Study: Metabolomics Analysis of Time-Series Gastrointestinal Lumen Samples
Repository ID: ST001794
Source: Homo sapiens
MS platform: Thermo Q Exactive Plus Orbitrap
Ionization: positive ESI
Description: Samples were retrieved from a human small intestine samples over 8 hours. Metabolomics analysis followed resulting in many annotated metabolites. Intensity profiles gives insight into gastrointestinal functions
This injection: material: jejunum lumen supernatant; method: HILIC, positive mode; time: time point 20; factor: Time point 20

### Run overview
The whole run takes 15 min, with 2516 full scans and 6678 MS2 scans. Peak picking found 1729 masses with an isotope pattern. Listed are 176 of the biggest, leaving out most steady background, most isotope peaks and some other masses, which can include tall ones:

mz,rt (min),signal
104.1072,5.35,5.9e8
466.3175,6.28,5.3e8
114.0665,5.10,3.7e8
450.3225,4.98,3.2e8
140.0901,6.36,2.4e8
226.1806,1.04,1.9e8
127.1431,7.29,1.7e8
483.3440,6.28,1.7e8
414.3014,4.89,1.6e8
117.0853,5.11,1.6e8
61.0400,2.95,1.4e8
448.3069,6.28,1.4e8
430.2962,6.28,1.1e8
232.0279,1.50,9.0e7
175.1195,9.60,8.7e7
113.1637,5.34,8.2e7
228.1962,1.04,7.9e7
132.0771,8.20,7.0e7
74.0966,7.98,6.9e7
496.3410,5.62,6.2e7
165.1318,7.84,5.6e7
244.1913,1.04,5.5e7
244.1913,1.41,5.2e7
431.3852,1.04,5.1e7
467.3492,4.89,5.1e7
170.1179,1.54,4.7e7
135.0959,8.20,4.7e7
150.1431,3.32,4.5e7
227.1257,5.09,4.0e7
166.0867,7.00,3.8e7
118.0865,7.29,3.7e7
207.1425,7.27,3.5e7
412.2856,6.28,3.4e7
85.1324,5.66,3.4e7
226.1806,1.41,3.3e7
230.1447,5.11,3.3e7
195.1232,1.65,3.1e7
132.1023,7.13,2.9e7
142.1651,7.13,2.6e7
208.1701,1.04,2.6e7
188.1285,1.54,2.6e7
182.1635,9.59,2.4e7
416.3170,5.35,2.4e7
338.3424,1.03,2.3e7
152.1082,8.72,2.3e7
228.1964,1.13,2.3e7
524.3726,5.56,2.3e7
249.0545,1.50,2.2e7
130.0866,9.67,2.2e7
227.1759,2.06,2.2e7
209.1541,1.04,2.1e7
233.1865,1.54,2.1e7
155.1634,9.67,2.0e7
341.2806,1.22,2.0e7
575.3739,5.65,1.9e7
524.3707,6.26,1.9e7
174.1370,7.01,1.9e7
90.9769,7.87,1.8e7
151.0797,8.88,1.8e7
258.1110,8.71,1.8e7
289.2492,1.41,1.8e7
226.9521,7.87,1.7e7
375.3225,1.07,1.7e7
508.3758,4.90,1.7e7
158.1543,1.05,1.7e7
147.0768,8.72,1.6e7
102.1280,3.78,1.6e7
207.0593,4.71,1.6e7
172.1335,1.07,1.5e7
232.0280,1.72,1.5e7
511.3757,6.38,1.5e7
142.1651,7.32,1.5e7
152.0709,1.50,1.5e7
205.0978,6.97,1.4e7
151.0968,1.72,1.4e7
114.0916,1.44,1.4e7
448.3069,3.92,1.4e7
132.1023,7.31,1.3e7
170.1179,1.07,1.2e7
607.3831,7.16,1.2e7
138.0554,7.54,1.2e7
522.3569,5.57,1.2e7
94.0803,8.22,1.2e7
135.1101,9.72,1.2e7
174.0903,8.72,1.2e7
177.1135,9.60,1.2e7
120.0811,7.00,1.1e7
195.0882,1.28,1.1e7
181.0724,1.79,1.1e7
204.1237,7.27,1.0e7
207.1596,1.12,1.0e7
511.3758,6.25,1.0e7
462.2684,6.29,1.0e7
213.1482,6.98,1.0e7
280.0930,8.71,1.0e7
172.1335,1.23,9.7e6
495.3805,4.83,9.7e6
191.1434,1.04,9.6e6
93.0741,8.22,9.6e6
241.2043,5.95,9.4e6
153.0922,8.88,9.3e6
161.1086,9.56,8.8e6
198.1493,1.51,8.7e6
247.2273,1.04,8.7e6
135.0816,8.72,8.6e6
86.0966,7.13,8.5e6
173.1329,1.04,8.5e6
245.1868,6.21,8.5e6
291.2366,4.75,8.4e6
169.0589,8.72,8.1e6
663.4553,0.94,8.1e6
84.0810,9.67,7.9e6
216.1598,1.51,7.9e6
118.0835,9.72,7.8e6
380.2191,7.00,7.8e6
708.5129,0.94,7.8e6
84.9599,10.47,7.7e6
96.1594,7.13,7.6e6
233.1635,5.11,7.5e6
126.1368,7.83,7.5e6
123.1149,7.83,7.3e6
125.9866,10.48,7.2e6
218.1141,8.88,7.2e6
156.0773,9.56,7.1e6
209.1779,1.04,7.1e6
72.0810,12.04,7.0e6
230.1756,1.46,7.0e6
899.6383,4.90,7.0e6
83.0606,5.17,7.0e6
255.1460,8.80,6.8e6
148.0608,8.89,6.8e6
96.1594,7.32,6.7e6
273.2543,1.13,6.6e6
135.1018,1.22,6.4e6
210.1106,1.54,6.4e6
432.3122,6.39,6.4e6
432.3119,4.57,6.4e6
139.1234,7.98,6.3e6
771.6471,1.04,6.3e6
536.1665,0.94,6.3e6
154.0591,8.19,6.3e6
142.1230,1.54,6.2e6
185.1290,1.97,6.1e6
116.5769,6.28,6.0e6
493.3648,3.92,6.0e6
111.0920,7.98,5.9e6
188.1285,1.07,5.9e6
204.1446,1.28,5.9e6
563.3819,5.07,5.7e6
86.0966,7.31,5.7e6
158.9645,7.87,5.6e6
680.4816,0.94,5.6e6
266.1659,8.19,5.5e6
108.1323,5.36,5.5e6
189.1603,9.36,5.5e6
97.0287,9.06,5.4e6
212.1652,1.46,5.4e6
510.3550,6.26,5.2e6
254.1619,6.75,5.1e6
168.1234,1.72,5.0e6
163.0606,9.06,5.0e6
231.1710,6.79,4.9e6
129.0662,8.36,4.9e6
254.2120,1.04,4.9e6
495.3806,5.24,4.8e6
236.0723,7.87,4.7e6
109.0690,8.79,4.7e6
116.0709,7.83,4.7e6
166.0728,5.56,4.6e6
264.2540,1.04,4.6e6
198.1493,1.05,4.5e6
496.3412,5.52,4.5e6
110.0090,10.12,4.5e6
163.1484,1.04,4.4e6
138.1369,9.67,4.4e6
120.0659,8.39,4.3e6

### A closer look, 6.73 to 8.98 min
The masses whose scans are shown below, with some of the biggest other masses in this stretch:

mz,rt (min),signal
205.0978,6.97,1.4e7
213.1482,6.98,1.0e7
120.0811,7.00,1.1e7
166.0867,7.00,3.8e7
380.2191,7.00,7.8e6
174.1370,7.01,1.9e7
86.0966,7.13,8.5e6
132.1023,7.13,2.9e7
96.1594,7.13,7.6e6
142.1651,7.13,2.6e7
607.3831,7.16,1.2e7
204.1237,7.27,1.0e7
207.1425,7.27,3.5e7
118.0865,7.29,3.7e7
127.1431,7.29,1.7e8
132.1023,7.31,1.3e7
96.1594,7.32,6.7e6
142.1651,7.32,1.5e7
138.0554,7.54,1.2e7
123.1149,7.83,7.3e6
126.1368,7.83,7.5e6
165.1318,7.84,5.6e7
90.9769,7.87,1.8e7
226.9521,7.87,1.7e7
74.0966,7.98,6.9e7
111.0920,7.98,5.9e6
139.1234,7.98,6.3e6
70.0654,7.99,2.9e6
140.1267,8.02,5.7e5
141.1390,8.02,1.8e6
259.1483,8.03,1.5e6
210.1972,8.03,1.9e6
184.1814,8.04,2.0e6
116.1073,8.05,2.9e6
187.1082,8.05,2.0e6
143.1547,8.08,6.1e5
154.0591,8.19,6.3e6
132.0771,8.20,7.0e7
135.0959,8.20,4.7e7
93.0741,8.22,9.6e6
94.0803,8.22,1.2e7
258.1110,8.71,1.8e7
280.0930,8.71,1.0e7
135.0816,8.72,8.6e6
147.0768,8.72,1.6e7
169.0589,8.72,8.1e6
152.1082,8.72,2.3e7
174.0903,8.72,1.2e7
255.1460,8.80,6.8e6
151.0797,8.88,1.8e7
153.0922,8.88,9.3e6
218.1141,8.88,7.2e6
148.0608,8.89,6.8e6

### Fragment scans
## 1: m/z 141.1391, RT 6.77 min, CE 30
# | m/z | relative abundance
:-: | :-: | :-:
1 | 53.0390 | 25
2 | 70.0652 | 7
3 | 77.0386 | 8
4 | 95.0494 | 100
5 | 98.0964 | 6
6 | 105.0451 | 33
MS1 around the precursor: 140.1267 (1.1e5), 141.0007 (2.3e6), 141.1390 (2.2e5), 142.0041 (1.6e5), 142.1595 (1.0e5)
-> Likely formula C8H16N2 ([M+H]+, ion C8H17N2+). Some main peaks are unassigned, so the spectrum may be mixed. The spectrum may be mixed.

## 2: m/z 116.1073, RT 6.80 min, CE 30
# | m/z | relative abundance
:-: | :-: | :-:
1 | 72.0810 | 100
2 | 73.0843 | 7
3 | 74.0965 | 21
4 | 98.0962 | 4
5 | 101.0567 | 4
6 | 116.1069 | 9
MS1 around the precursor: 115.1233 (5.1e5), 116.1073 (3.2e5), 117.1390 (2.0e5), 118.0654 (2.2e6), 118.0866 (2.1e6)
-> Composition C6H14NO+; not identified further. (p = 1.00).
Peaks: 72.0810 = C4H10N+; 74.0965 = C4H12N+; 98.0962 = C6H12N+; 116.1069 = C6H14NO+ (precursor)

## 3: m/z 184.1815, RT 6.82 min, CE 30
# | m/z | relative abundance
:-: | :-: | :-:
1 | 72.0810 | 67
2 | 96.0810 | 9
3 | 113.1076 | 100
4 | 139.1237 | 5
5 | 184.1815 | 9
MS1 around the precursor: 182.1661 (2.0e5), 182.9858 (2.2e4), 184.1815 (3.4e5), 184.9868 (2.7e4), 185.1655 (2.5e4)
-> Composition C10H22N3+; not identified further. (p = 1.00).
Peaks: 72.0810 = C4H10N+; 96.0810 = C6H10N+; 113.1076 = C6H13N2+; 139.1237 = C8H15N2+; 184.1815 = C10H22N3+ (precursor)

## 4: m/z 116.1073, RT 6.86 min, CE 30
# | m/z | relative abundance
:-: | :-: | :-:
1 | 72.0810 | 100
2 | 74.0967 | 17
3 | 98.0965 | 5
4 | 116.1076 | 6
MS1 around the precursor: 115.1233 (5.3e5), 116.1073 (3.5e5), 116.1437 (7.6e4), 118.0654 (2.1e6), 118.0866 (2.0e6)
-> Composition C6H14NO+; not identified further. (p = 1.00).
Peaks: 72.0810 = C4H10N+; 74.0967 = C4H12N+; 98.0965 = C6H12N+; 116.1076 = C6H14NO+ (precursor)

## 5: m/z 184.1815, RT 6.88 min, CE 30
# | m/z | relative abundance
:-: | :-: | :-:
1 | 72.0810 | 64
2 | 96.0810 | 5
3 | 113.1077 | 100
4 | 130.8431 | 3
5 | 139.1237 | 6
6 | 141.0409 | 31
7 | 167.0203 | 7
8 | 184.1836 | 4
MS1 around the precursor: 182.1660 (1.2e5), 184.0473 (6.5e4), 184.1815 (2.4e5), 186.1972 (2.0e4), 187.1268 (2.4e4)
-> Composition C10H22N3+; not identified further. (p = 1.00).
Peaks: 72.0810 = C4H10N+; 96.0810 = C6H10N+; 113.1077 = C6H13N2+; 139.1237 = C8H15N2+

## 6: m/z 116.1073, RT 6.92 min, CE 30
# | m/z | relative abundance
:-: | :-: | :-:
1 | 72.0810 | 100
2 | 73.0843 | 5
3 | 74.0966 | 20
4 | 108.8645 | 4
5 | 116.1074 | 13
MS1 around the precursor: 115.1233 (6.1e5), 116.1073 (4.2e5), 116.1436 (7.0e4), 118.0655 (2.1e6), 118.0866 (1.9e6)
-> Composition C6H14NO+; not identified further. (p = 1.00).
Peaks: 72.0810 = C4H10N+; 74.0966 = C4H12N+; 116.1074 = C6H14NO+ (precursor)

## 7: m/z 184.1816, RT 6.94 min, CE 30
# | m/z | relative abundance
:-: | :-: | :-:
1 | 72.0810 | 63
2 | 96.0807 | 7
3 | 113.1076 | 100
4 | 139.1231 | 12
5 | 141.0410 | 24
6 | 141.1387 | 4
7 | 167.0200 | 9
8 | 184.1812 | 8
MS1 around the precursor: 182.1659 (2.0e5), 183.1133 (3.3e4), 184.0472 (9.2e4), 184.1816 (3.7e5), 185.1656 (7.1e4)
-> Composition C10H22N3+; not identified further. (p = 1.00).
Peaks: 72.0810 = C4H10N+; 96.0807 = C6H10N+; 113.1076 = C6H13N2+; 139.1231 = C8H15N2+; 141.1387 = C8H17N2+; 184.1812 = C10H22N3+ (precursor)

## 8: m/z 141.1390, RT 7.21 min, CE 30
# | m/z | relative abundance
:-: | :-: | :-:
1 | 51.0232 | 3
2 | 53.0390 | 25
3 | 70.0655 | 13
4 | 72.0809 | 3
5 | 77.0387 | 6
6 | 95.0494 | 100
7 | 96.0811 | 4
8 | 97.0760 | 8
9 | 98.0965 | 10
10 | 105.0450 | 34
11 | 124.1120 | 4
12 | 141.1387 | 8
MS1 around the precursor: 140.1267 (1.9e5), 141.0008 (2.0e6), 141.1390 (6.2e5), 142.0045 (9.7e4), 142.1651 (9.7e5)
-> Likely formula C8H16N2 ([M+H]+, ion C8H17N2+). Some main peaks are unassigned, so the spectrum may be mixed. The spectrum may be mixed.

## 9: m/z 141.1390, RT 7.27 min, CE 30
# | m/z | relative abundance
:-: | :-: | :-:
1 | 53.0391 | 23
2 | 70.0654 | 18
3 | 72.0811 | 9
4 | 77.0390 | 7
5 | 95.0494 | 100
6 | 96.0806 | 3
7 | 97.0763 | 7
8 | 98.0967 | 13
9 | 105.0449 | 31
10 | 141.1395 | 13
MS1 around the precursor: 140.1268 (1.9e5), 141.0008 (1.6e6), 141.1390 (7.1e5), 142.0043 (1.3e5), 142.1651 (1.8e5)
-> Likely formula C8H16N2 ([M+H]+, ion C8H17N2+). Some main peaks are unassigned, so the spectrum may be mixed. The spectrum may be mixed.

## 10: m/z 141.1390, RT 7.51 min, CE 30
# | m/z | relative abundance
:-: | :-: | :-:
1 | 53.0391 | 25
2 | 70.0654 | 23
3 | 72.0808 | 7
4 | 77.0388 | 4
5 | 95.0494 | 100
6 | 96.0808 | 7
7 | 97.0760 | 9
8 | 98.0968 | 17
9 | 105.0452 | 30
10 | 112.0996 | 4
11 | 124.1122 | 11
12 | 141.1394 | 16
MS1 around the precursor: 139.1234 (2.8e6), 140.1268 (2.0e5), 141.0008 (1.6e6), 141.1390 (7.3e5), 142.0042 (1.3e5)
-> Likely formula C8H16N2 ([M+H]+, ion C8H17N2+). Some main peaks are unassigned, so the spectrum may be mixed. The spectrum may be mixed.

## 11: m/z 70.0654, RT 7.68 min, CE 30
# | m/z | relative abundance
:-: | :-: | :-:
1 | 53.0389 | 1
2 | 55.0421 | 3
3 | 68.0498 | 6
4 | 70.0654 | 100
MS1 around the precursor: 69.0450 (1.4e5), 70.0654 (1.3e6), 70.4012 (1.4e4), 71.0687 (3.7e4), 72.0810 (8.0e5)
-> Composition C4H8N+; not identified further. May be an in-source fragment.

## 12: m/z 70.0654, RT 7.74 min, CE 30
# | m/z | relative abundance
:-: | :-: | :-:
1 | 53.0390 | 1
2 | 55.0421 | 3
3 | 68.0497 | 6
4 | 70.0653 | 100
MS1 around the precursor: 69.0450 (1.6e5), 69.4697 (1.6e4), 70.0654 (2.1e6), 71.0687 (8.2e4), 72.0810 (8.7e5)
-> Composition C4H8N+; not identified further.

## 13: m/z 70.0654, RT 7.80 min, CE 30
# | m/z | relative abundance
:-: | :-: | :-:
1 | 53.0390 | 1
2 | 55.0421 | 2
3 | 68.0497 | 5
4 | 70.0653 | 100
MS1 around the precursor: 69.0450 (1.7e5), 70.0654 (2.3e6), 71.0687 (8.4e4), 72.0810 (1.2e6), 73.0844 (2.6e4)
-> Composition C4H8N+; not identified further.

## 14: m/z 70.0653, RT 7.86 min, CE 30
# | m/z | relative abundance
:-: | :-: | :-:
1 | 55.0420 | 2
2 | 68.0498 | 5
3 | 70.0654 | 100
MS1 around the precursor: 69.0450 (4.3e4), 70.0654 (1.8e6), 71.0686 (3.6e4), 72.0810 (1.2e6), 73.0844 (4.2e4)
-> Composition C4H8N+; not identified further.

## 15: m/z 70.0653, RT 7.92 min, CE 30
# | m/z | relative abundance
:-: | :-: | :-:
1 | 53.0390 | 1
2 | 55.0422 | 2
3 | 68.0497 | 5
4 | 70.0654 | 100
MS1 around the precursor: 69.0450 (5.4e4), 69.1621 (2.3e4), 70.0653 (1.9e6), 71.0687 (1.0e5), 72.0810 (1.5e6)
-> Composition C4H8N+; not identified further.

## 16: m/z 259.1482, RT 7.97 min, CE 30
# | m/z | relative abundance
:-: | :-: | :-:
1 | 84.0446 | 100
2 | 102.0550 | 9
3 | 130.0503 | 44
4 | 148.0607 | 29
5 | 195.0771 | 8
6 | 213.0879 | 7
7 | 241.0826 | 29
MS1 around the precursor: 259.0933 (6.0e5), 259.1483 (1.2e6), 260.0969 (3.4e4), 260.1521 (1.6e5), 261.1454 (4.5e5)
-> Low-mass fragments fit 102.0550 C4H8NO2+, 84.0446 C4H6NO+. Often a marker: 84.0446 (glutamate or glutamine fragment); isomers are possible.

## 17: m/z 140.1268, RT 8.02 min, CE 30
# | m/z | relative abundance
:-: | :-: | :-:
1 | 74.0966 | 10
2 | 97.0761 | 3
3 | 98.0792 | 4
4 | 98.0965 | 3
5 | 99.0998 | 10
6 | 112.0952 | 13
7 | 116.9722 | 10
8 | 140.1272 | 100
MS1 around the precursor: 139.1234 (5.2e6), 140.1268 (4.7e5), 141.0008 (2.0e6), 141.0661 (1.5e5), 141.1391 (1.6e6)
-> Neutral losses: C2H4 to 112.0952, C3H6 to 98.0792. Low-mass fragments fit 74.0966 C4H12N+.

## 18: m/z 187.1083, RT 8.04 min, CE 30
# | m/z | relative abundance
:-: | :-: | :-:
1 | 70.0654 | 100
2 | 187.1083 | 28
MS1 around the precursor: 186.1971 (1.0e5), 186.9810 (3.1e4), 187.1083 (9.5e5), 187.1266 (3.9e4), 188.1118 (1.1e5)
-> Likely formula C8H14N2O3 ([M+H]+, ion C8H15N2O3+). This scan alone may not settle the call. (p = 0.88).
Structure candidates for C8H14N2O3 [M+H]+, most likely first: Alanyl-proline, CC(N)C(=O)N1CCCC1C(=O)O 11%; Methyl prolylglycinate, COC(=O)CNC(=O)C1CCCN1 5%; none of these 84%
Peaks: 70.0654 = C4H8N+; 187.1083 = C8H15N2O3+ (precursor)

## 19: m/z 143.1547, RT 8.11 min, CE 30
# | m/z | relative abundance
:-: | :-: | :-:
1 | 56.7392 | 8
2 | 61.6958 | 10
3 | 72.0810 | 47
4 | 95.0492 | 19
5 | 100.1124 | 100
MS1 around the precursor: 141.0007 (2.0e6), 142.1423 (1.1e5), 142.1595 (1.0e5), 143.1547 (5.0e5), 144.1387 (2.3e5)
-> Composition C8H19N2+; not identified further. (p = 0.99).
Peaks: 72.0810 = C4H10N+; 100.1124 = C6H14N+

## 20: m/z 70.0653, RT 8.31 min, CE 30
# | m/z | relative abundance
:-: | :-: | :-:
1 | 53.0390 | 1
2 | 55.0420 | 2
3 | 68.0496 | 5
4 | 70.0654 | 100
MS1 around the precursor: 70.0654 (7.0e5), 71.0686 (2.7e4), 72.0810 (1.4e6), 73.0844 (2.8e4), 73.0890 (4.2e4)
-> Composition C4H8N+; not identified further.

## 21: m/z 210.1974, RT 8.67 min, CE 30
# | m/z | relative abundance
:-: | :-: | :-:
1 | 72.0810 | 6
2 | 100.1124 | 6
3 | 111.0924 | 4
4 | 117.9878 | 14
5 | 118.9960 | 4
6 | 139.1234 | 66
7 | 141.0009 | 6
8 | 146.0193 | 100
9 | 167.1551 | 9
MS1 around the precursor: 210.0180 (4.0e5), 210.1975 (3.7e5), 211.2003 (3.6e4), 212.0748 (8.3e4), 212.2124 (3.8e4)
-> Composition C12H24N3+; not identified further. This scan alone may not settle the call. Some main peaks are unassigned, so the spectrum may be mixed. The spectrum may be mixed.

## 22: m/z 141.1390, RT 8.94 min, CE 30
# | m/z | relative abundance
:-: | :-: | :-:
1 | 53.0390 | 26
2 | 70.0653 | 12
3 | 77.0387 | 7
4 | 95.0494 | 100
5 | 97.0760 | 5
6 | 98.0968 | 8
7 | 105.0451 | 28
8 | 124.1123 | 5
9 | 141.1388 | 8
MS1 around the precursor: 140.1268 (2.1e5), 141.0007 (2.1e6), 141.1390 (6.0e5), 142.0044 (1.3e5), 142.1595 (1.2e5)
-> Likely formula C8H16N2 ([M+H]+, ion C8H17N2+). Some main peaks are unassigned, so the spectrum may be mixed. The spectrum may be mixed.

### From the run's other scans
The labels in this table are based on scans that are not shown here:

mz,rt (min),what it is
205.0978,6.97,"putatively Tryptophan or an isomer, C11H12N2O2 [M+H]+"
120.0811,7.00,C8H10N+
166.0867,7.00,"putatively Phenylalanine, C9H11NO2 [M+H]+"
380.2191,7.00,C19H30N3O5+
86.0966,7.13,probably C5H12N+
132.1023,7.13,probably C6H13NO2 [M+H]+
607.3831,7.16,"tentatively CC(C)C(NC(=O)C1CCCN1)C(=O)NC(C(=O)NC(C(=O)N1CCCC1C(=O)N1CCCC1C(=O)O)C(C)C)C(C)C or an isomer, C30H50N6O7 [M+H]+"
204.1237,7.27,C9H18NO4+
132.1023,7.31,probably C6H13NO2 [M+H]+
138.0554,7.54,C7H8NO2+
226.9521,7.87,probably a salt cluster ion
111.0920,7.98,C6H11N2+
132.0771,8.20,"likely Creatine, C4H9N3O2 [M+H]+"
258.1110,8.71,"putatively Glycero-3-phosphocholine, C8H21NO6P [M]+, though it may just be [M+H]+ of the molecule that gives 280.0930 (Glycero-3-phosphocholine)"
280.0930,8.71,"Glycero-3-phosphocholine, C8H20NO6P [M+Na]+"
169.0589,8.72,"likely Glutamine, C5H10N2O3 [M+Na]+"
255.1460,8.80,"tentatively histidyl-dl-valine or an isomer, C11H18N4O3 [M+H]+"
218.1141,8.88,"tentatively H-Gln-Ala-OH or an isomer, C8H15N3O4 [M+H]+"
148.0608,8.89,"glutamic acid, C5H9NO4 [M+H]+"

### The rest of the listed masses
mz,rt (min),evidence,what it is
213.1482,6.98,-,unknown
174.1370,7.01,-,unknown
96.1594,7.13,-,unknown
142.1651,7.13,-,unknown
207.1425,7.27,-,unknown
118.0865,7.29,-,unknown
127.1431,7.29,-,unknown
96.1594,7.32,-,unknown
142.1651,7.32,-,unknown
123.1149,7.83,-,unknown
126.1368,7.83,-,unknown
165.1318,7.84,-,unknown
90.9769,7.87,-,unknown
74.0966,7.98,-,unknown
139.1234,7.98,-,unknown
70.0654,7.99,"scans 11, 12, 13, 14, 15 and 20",probably C4H8N+
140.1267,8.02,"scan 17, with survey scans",probably an isotope peak of 139.1234
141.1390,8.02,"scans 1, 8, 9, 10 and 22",probably C8H16N2 [M+H]+ (the spectrum may be mixed)
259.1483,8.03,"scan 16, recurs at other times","unknown (perhaps background, or a peak's tail)"
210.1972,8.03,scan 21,probably C12H24N3+ (the spectrum may be mixed)
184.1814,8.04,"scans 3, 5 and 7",C10H22N3+
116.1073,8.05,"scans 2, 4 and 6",C6H14NO+
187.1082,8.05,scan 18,probably C8H14N2O3 [M+H]+
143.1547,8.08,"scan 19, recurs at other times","C8H19N2+ (perhaps background, or a peak's tail)"
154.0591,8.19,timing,probably [M+Na]+ of the molecule that gives 132.0771 (likely Creatine)
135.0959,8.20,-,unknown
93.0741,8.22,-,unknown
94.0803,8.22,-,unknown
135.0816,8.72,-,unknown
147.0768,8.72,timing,probably [M+H]+ of the molecule that gives 169.0589 (likely Glutamine)
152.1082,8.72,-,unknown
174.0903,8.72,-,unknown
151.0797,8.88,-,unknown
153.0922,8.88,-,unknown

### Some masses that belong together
- At 8.20 min, 2 masses probably come from one molecule, likely Creatine (C4H9N3O2): 132.0771 [M+H]+ and 154.0591 [M+Na]+.
- At 8.72 min, 2 masses probably come from one molecule, likely Glutamine (C5H10N2O3): 169.0589 [M+Na]+ and 147.0768 [M+H]+.